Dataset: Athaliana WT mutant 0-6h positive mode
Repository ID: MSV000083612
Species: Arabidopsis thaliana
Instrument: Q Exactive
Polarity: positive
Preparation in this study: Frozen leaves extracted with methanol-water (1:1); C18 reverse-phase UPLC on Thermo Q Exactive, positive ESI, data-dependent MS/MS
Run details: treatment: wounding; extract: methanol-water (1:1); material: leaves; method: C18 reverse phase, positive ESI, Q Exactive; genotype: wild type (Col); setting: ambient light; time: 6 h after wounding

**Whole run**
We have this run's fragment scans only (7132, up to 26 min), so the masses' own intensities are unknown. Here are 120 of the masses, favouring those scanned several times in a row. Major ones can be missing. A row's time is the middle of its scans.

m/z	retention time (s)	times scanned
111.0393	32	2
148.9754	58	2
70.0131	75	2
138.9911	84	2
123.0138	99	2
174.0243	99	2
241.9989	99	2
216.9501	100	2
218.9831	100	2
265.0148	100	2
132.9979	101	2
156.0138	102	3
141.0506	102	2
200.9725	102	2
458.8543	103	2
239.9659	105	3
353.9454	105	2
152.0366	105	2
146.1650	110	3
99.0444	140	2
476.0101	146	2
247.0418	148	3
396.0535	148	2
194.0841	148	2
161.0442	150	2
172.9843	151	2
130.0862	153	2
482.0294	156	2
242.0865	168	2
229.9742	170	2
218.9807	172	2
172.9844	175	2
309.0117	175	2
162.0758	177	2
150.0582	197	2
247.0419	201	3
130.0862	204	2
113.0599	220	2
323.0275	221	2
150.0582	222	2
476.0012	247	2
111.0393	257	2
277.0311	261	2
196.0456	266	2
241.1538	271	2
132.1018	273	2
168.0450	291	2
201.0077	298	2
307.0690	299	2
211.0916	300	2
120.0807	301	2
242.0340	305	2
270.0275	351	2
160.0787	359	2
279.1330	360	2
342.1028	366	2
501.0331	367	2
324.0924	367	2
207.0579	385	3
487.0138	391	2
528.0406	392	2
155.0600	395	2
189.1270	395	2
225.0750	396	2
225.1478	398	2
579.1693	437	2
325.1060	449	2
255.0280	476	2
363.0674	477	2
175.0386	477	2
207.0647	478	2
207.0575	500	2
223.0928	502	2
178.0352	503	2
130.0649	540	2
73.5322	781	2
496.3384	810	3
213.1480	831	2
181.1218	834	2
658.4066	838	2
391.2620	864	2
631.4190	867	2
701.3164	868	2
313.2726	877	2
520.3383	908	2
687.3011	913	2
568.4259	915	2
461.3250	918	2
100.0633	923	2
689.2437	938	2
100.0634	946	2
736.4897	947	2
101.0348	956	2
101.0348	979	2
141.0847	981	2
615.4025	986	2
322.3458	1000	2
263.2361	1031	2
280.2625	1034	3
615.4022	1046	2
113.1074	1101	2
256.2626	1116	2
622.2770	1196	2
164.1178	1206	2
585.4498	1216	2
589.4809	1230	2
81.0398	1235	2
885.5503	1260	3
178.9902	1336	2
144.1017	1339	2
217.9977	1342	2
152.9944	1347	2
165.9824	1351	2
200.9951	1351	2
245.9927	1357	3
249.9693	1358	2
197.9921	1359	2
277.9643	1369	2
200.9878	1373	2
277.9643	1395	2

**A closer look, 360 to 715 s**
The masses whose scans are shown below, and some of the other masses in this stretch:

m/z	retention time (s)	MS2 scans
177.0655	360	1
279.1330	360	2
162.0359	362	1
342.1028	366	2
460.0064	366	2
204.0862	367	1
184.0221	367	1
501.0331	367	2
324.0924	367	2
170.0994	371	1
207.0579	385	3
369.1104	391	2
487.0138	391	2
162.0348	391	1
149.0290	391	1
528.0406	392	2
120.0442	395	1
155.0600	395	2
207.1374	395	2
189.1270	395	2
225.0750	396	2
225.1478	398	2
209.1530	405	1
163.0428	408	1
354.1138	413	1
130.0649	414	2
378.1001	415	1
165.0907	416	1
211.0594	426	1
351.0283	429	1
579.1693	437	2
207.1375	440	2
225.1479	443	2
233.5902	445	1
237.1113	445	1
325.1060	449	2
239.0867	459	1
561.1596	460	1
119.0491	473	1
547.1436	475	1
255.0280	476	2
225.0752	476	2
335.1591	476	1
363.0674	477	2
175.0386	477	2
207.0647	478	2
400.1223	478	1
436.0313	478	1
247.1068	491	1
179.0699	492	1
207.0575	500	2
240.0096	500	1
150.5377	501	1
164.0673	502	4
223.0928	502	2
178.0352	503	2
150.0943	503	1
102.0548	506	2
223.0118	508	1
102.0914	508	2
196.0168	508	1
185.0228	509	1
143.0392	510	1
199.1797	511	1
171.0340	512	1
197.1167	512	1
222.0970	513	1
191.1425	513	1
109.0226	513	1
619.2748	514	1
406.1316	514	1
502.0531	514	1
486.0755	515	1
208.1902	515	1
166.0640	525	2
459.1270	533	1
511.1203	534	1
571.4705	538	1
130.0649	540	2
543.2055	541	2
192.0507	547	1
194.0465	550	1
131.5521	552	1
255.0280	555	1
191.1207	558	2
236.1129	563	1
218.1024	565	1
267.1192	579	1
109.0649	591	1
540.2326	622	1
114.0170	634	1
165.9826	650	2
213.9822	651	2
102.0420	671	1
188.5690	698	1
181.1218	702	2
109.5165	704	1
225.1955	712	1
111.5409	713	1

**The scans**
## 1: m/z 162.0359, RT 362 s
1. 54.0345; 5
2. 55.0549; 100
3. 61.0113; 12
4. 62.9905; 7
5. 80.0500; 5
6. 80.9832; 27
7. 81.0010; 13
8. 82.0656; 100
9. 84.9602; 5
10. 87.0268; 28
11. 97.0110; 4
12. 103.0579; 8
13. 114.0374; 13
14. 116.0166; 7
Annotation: No annotation.

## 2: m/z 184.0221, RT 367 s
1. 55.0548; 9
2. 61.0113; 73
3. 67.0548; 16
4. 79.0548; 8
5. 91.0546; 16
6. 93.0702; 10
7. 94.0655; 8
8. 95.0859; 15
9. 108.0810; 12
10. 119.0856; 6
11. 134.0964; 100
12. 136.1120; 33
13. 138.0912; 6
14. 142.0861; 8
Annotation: The ion is C6H11NNaS2+. Another ion of the same compound would help confirm this. Much of the strong signal is not assigned to this ion.

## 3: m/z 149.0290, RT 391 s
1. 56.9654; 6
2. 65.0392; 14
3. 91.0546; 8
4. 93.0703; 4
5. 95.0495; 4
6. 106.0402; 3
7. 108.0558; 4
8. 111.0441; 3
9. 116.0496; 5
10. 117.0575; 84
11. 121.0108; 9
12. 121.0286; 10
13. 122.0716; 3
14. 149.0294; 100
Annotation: Fragments with one fitting formula: 116.0496 C8H6N+.

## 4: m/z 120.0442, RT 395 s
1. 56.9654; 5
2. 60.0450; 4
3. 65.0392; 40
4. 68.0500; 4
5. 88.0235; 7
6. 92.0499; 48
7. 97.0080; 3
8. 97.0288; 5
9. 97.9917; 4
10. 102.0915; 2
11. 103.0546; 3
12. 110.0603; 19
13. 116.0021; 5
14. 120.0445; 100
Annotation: [M+H-H2O]+ of C7H7NO2; a weak lead is 2-Aminobenzoic acid, Nc1ccccc1C(=O)O or something close to it. Estimated probability 0.54.
Possible structures (probability): 0.47 2-Aminobenzoic acid, Nc1ccccc1C(=O)O as [M+H-H2O]+; 0.08 4-aminobenzoic acid, Nc1ccc(C(=O)O)cc1 as [M+H-H2O]+; 0.03 2-Hydroxybenzonitrile, N#Cc1ccccc1O as [M+H]+; 0.42 something else
Fragment ions: 120.0445: precursor; 92.0499: C6H6N+ (CO lost); 65.0392: C5H5+ (C2HNO lost)

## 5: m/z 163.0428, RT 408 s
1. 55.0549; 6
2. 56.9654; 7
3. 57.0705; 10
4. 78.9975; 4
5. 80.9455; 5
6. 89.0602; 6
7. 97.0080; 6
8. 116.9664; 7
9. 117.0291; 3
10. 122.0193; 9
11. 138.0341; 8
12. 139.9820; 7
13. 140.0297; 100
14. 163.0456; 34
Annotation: Fragments with one fitting formula: 89.0602 C4H9O2+, 57.0705 C4H9+, 55.0549 C4H7+.

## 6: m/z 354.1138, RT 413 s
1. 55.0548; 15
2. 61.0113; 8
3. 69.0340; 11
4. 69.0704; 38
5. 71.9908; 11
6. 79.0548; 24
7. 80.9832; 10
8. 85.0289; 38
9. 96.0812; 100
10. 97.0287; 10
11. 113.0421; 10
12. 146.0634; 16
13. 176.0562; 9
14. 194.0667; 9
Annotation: Fragments with one fitting formula: 97.0287 C5H5O2+, 96.0812 C6H10N+, 85.0289 C4H5O2+, 79.0548 C6H7+, 69.0704 C5H9+, 69.0340 C4H5O+, 55.0548 C4H7+.

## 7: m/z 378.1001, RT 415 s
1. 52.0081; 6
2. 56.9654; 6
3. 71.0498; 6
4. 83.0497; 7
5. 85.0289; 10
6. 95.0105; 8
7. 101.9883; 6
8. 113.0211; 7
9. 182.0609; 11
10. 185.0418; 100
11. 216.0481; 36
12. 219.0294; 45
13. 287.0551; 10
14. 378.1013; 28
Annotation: [M+Na]+ of C13H25NO6S2; a weak lead is 5-Methylthiopentyldesulfoglucosinolate, CSCCCCCC(=NO)SC1OC(CO)C(O)C(O)C1O or something close to it. Estimated probability 0.52. Class: Organooxygen compounds.
Possible structures for C13H25NO6S2 [M+Na]+ (probability): 0.46 5-Methylthiopentyldesulfoglucosinolate, CSCCCCCC(=NO)SC1OC(CO)C(O)C(O)C1O; 0.54 something else
Fragment ions: 378.1013: precursor; 219.0294: C12H11S2+; 216.0481: C6H11NNaO6+; 113.0211: C3H6NaO3+; 95.0105: C3H4NaO2+; 85.0289: C4H5O2+; 83.0497: C5H7O+; 71.0498: C4H7O+

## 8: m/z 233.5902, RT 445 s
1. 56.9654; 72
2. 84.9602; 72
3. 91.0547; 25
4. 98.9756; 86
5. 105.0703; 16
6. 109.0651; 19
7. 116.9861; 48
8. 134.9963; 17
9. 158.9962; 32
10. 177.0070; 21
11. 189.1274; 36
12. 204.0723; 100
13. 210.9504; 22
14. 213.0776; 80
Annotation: Not annotated.

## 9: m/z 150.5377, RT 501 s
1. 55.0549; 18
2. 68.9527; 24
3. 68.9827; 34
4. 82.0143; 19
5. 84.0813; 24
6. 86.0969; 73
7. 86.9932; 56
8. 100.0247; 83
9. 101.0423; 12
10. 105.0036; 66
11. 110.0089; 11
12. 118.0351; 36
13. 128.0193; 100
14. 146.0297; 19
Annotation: Not annotated.

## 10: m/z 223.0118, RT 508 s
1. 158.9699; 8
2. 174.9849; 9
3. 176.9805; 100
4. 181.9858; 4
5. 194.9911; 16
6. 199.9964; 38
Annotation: Reads as metal adduct ion. Estimated probability 0.66.

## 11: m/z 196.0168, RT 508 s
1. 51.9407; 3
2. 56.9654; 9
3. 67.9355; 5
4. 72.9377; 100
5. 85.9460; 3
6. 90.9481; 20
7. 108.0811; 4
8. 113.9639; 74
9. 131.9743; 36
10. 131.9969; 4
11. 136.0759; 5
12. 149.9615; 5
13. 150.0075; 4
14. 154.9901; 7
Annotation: Reads as inorganic or metal-containing ion. Estimated probability 0.80.

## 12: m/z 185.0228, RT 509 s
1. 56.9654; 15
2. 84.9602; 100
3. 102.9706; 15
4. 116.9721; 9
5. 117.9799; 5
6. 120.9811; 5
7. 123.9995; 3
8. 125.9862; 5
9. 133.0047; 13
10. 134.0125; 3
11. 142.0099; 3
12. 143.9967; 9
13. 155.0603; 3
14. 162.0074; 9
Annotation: Reads as calcium adduct ion (CaC5H9N2O3+). Estimated probability 0.93.

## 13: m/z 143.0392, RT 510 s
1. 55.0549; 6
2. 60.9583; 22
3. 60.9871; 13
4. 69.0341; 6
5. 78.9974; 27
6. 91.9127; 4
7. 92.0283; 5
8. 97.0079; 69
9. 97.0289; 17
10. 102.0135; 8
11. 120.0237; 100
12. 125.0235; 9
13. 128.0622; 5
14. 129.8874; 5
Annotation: Fragments with one fitting formula: 69.0341 C4H5O+, 55.0549 C4H7+.

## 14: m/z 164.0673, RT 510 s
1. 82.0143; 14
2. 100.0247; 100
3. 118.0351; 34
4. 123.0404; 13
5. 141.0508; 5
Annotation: Reads as magnesium adduct ion (MgC6H10N3O+). Estimated probability 0.56.

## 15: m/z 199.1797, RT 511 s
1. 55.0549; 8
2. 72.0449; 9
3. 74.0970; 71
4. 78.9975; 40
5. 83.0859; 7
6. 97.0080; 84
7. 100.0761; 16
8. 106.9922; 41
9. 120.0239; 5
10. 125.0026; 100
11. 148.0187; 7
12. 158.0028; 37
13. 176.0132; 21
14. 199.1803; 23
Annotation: Likely formula C11H22N2O ([M+H]+, ion C11H23N2O+). Much of the strong signal is not assigned to this ion.

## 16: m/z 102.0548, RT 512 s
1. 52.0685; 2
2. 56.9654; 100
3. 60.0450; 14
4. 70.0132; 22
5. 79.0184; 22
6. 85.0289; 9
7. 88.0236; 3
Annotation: Ion formula probably C4H8NO2+. Much of the strong signal is not assigned to this ion.

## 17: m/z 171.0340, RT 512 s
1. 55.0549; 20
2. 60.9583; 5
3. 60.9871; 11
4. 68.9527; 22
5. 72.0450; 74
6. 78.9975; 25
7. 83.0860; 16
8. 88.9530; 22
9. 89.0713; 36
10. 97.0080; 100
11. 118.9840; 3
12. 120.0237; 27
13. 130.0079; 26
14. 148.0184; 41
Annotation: Fragments with one fitting formula: 55.0549 C4H7+.

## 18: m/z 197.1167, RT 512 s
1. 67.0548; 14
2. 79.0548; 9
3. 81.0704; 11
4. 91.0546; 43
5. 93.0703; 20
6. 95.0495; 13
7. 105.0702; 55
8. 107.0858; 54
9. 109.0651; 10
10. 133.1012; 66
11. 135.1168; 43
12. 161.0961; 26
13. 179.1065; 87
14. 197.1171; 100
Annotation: [M+H]+ of C11H16O3; a weak lead is Loliolide, CC1(C)CC(O)CC2(C)OC(=O)C=C12 or something close to it. Estimated probability 0.53.
Possible structures for C11H16O3 [M+H]+ (probability): 0.45 Loliolide, CC1(C)CC(O)CC2(C)OC(=O)C=C12; 0.06 8-ethyl-9-hydroxy-4-oxatricyclo[5.2.1.02,6]decan-3-one, CCC1C(O)C2CC1C1COC(=O)C21; 0.05 9-ethyl-8-hydroxy-4-oxatricyclo[5.2.1.02,6]decan-3-one, CCC1C(O)C2CC1C1C(=O)OCC21; 0.04 8-hydroxy-5,5-dimethyl-4-oxatricyclo[5.2.1.02,6]decan-3-one, CC1(C)OC(=O)C2C3CC(O)C(C3)C21; 0.40 something else
Fragment ions: 197.1171: precursor; 179.1065: C11H15O2+ (H2O lost); 161.0961: C11H13O+ (2 H2O lost); 135.1168: C10H15+ (CH2O3 lost); 133.1012: C10H13+ (CH2O2 + H2O lost); 109.0651: C7H9O+ (C4H8O2 lost); 107.0858: C8H11+ (C3H6O3 lost); 105.0702: C8H9+ (C3H8O3 lost); 95.0495: C6H7O+; 93.0703: C7H9+; 91.0546: C7H7+; 81.0704: C6H9+; 79.0548: C6H7+; 67.0548: C5H7+

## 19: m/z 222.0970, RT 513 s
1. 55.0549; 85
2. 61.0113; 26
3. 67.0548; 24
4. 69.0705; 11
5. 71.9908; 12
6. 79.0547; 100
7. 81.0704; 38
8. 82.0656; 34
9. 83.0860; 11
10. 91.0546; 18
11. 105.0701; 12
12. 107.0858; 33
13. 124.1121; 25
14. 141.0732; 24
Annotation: Ion formula probably C9H20NOS2+. Estimated probability 0.59.
Possible structures for C9H19NOS2 [M+H]+ (probability): 0.12 N-hydroxy-8-methylsulfanyloctanethioamide, CSCCCCCCCC(S)=NO (in silico); 0.88 something else
Fragment ions: 141.0732: C8H13S+; 124.1121: C8H14N+; 107.0858: C8H11+; 105.0701: C8H9+; 91.0546: C7H7+; 83.0860: C6H11+; 82.0656: C5H8N+; 81.0704: C6H9+; 79.0547: C6H7+; 71.9908: C2H2NS+; 69.0705: C5H9+; 67.0548: C5H7+; 61.0113: C2H5S+; 55.0549: C4H7+

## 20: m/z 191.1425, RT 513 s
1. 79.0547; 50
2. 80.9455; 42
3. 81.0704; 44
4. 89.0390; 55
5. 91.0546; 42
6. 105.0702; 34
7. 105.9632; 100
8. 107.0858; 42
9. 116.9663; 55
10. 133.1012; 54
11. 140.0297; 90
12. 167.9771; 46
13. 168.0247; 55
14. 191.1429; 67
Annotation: Ion formula probably C13H19O+.

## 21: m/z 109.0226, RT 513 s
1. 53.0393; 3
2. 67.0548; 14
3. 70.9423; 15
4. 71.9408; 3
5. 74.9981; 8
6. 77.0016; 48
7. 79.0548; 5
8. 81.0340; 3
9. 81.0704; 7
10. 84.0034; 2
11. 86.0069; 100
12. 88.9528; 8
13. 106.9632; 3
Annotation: Unassigned.

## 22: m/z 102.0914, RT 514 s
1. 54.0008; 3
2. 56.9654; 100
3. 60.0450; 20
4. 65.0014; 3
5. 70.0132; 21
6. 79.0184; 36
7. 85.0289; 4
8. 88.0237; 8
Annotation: Ion formula probably C5H12NO+. This spectrum alone may not be enough to confirm it. Much of the strong signal is not assigned to this ion.

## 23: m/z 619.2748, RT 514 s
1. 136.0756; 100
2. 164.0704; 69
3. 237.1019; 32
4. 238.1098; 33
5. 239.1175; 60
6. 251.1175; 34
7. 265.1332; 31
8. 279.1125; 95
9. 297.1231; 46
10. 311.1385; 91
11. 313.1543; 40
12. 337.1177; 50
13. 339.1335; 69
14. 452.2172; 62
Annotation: Ion formula probably C33H39N4O8+. Estimated probability 0.59.
Fragment ions: 452.2172: C22H32N2O8+•; 339.1335: C19H19N2O4+; 337.1177: C16H19NO7+•; 313.1543: C18H21N2O3+; 311.1385: C18H19N2O3+; 297.1231: C17H17N2O3+; 279.1125: C17H15N2O2+; 265.1332: C17H17N2O+; 251.1175: C16H15N2O+; 238.1098: C15H14N2O+•; 237.1019: C15H13N2O+; 164.0704: C9H10NO2+; 136.0756: C8H10NO+

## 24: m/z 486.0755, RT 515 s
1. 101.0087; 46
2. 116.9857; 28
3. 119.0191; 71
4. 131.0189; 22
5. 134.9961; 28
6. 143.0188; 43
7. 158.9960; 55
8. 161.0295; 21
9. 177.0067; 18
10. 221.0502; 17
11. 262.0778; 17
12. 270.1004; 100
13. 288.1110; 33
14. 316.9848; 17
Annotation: Unassigned.

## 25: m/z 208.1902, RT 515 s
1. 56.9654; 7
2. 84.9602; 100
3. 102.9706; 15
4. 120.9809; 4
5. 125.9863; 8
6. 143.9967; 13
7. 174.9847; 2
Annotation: Ion formula probably C10H26NO3+. This spectrum alone may not be enough to confirm it. Much of the strong signal is not assigned to this ion.

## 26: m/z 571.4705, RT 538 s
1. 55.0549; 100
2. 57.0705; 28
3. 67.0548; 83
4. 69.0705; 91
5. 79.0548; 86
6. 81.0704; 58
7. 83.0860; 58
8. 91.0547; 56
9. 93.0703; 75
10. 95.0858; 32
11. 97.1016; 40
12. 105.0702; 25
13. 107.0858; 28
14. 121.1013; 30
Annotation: Ion formula probably C37H63O4+. Estimated probability 0.73.
Fragment ions: 121.1013: C9H13+; 107.0858: C8H11+; 105.0702: C8H9+; 97.1016: C7H13+; 95.0858: C7H11+; 93.0703: C7H9+; 91.0547: C7H7+; 83.0860: C6H11+; 81.0704: C6H9+; 79.0548: C6H7+; 69.0705: C5H9+; 67.0548: C5H7+; 57.0705: C4H9+; 55.0549: C4H7+

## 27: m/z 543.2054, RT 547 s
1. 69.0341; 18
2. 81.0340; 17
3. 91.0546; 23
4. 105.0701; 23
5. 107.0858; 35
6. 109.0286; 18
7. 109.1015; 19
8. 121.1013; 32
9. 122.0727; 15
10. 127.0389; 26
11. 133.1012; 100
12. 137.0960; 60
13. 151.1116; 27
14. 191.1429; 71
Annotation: Likely formula C25H34O13 ([M+H]+, ion C25H35O13+). Estimated probability 0.86.
Possible structures for C25H34O13 [M+H]+ (probability): 0.11 CC1=CC(=O)CC(C)(C)C1C=CC(C)OC1OC(COC(=O)CC(=O)O)C(O)C(OC(=O)CC(=O)O)C1O (in silico); 0.89 something else
Fragment ions: 191.1429: C13H19O+; 151.1116: C10H15O+; 137.0960: C9H13O+; 133.1012: C10H13+; 127.0389: C6H7O3+; 122.0727: C8H10O+•; 121.1013: C9H13+; 109.1015: C8H13+; 109.0286: C6H5O2+; 107.0858: C8H11+; 105.0701: C8H9+; 91.0546: C7H7+; 81.0340: C5H5O+; 69.0341: C4H5O+

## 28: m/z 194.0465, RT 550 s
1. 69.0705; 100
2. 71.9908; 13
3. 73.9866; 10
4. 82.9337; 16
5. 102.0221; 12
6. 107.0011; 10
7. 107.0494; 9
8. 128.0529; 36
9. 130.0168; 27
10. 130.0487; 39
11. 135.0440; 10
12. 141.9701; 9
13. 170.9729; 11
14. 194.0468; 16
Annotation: Fragments with one fitting formula: 107.0494 C7H7O+.

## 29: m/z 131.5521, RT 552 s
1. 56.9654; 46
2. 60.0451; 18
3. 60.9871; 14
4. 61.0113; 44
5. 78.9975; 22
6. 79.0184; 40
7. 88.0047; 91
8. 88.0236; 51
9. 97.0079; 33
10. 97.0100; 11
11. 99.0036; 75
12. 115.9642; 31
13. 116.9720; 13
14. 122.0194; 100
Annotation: Not annotated.

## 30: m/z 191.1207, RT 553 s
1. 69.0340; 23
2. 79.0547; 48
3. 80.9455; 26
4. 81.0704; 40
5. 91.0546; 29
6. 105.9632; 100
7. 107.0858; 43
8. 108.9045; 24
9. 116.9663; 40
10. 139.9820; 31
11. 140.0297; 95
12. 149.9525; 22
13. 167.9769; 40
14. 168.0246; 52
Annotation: Ion formula probably C8H19N2OS+. Another ion of the same compound would help confirm this. Much of the strong signal is not assigned to this ion.

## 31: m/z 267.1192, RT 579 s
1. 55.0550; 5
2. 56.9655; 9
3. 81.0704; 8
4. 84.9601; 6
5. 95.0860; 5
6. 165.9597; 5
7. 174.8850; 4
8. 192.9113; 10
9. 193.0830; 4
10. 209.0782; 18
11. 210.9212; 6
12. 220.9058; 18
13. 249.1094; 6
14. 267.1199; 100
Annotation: Ion formula probably C12H20NaO5+.

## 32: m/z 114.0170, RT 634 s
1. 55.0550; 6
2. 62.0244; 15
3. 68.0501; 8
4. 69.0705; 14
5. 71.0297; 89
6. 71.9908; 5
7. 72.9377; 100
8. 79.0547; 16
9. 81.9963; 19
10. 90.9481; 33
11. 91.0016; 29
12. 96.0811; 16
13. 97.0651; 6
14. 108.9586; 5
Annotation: No annotation.

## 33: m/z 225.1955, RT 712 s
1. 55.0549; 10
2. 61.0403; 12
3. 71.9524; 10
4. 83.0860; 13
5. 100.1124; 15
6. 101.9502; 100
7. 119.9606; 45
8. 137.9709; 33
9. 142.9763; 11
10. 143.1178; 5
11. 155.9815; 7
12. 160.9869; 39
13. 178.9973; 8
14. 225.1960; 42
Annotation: The ion is C13H25N2O+. Much of the strong signal is not assigned to this ion.

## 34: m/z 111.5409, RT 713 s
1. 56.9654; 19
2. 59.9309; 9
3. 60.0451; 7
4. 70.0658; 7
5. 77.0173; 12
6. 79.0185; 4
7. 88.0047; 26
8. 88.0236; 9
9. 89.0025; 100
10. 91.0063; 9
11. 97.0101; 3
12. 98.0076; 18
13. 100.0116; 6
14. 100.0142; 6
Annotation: No annotation.

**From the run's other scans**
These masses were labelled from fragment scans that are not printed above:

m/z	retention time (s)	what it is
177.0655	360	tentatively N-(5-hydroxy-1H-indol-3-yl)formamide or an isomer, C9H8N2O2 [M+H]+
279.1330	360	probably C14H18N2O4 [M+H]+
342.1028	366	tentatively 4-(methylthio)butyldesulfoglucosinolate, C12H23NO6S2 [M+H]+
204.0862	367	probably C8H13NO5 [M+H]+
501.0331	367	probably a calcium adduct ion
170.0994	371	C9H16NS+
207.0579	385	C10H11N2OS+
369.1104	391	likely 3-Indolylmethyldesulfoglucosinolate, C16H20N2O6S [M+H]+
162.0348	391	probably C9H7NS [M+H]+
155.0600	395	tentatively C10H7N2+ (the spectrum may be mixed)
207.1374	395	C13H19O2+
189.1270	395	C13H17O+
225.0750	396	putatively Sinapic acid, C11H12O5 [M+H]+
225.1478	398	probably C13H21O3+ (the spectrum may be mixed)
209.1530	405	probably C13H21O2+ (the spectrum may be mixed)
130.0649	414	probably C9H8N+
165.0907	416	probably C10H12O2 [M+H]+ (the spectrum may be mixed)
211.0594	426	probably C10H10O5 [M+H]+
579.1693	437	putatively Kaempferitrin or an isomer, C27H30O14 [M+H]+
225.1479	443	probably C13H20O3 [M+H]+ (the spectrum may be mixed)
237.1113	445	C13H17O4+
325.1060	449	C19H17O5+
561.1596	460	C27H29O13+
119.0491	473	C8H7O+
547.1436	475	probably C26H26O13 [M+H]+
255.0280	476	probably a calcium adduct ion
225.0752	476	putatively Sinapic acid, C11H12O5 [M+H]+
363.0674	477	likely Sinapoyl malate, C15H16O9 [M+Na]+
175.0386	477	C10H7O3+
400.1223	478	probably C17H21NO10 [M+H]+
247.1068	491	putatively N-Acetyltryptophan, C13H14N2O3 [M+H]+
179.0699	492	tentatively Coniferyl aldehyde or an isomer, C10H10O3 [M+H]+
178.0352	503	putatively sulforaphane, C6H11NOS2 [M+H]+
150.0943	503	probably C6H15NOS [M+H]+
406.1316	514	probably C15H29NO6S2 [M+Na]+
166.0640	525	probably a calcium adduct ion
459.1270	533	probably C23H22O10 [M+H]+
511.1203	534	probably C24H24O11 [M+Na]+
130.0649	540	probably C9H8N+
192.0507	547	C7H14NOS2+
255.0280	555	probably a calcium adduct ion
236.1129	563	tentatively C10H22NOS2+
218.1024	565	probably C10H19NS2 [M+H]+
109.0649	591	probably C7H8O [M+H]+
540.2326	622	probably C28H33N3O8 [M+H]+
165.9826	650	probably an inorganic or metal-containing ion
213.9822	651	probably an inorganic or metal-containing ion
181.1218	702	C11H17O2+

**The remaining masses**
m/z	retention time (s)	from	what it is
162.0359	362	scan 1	not assigned
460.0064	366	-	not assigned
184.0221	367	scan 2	probably C6H11NNaS2+ (the spectrum may be mixed)
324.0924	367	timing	probably [M+H-H2O]+ of the molecule that gives 342.1028 (tentatively 4-(methylthio)butyldesulfoglucosinolate)
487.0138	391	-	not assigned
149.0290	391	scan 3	not assigned
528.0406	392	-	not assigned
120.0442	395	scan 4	tentatively 2-Aminobenzoic acid or an isomer, C7H7NO2 [M+H-H2O]+
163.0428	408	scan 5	not assigned
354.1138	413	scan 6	not assigned
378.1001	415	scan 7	tentatively 5-Methylthiopentyldesulfoglucosinolate or an isomer, C13H25NO6S2 [M+Na]+
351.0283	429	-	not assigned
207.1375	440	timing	probably [M+H-H2O]+ of the molecule that gives 225.1479 (C13H20O3)
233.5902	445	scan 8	not assigned
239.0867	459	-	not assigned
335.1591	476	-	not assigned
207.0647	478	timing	probably [M+H-H2O]+ of the molecule that gives 225.0752 (putatively Sinapic acid)
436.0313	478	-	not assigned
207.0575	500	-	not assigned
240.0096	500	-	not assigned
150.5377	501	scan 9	not assigned
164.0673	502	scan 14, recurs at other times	probably a magnesium adduct ion (perhaps background, or a peak's tail)
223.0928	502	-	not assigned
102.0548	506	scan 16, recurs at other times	tentatively C4H8NO2+ (the spectrum may be mixed) (perhaps background, or a peak's tail)
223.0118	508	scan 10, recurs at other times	probably a metal adduct ion (perhaps background, or a peak's tail)
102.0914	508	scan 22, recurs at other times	tentatively C5H12NO+ (the spectrum may be mixed) (perhaps background, or a peak's tail)
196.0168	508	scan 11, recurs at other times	probably an inorganic or metal-containing ion (perhaps background, or a peak's tail)
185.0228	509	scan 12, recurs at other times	probably a calcium adduct ion (perhaps background, or a peak's tail)
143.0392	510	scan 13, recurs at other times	not assigned (perhaps background, or a peak's tail)
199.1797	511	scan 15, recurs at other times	probably C11H22N2O [M+H]+ (the spectrum may be mixed) (perhaps background, or a peak's tail)
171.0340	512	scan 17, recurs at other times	not assigned (perhaps background, or a peak's tail)
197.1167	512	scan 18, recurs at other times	tentatively Loliolide or an isomer, C11H16O3 [M+H]+ (perhaps background, or a peak's tail)
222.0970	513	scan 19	tentatively C9H20NOS2+
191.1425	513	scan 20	tentatively C13H19O+
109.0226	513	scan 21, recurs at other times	not assigned (perhaps background, or a peak's tail)
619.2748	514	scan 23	tentatively C33H39N4O8+
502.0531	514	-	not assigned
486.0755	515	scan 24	not assigned
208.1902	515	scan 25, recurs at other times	tentatively C10H26NO3+ (the spectrum may be mixed) (perhaps background, or a peak's tail)
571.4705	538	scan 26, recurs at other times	tentatively C37H63O4+ (perhaps background, or a peak's tail)
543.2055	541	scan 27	probably C25H34O13 [M+H]+
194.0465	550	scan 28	not assigned
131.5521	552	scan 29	not assigned
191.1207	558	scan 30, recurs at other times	tentatively C8H19N2OS+ (the spectrum may be mixed) (perhaps background, or a peak's tail)
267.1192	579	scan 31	tentatively C12H20NaO5+
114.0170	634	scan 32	not assigned
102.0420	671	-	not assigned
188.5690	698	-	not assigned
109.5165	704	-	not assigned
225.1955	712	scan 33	probably C13H25N2O+ (the spectrum may be mixed)
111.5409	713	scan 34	not assigned

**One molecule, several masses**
- At 366 s, 2 masses probably come from one molecule, tentatively 4-(methylthio)butyldesulfoglucosinolate (C12H23NO6S2): 342.1028 [M+H]+ and 324.0924 [M+H-H2O]+.
- At 443 s, 2 masses probably come from one molecule, C13H20O3: 225.1479 [M+H]+ and 207.1375 [M+H-H2O]+.
- At 476 s, 2 masses probably come from one molecule, putatively Sinapic acid (C11H12O5): 225.0752 [M+H]+ and 207.0647 [M+H-H2O]+.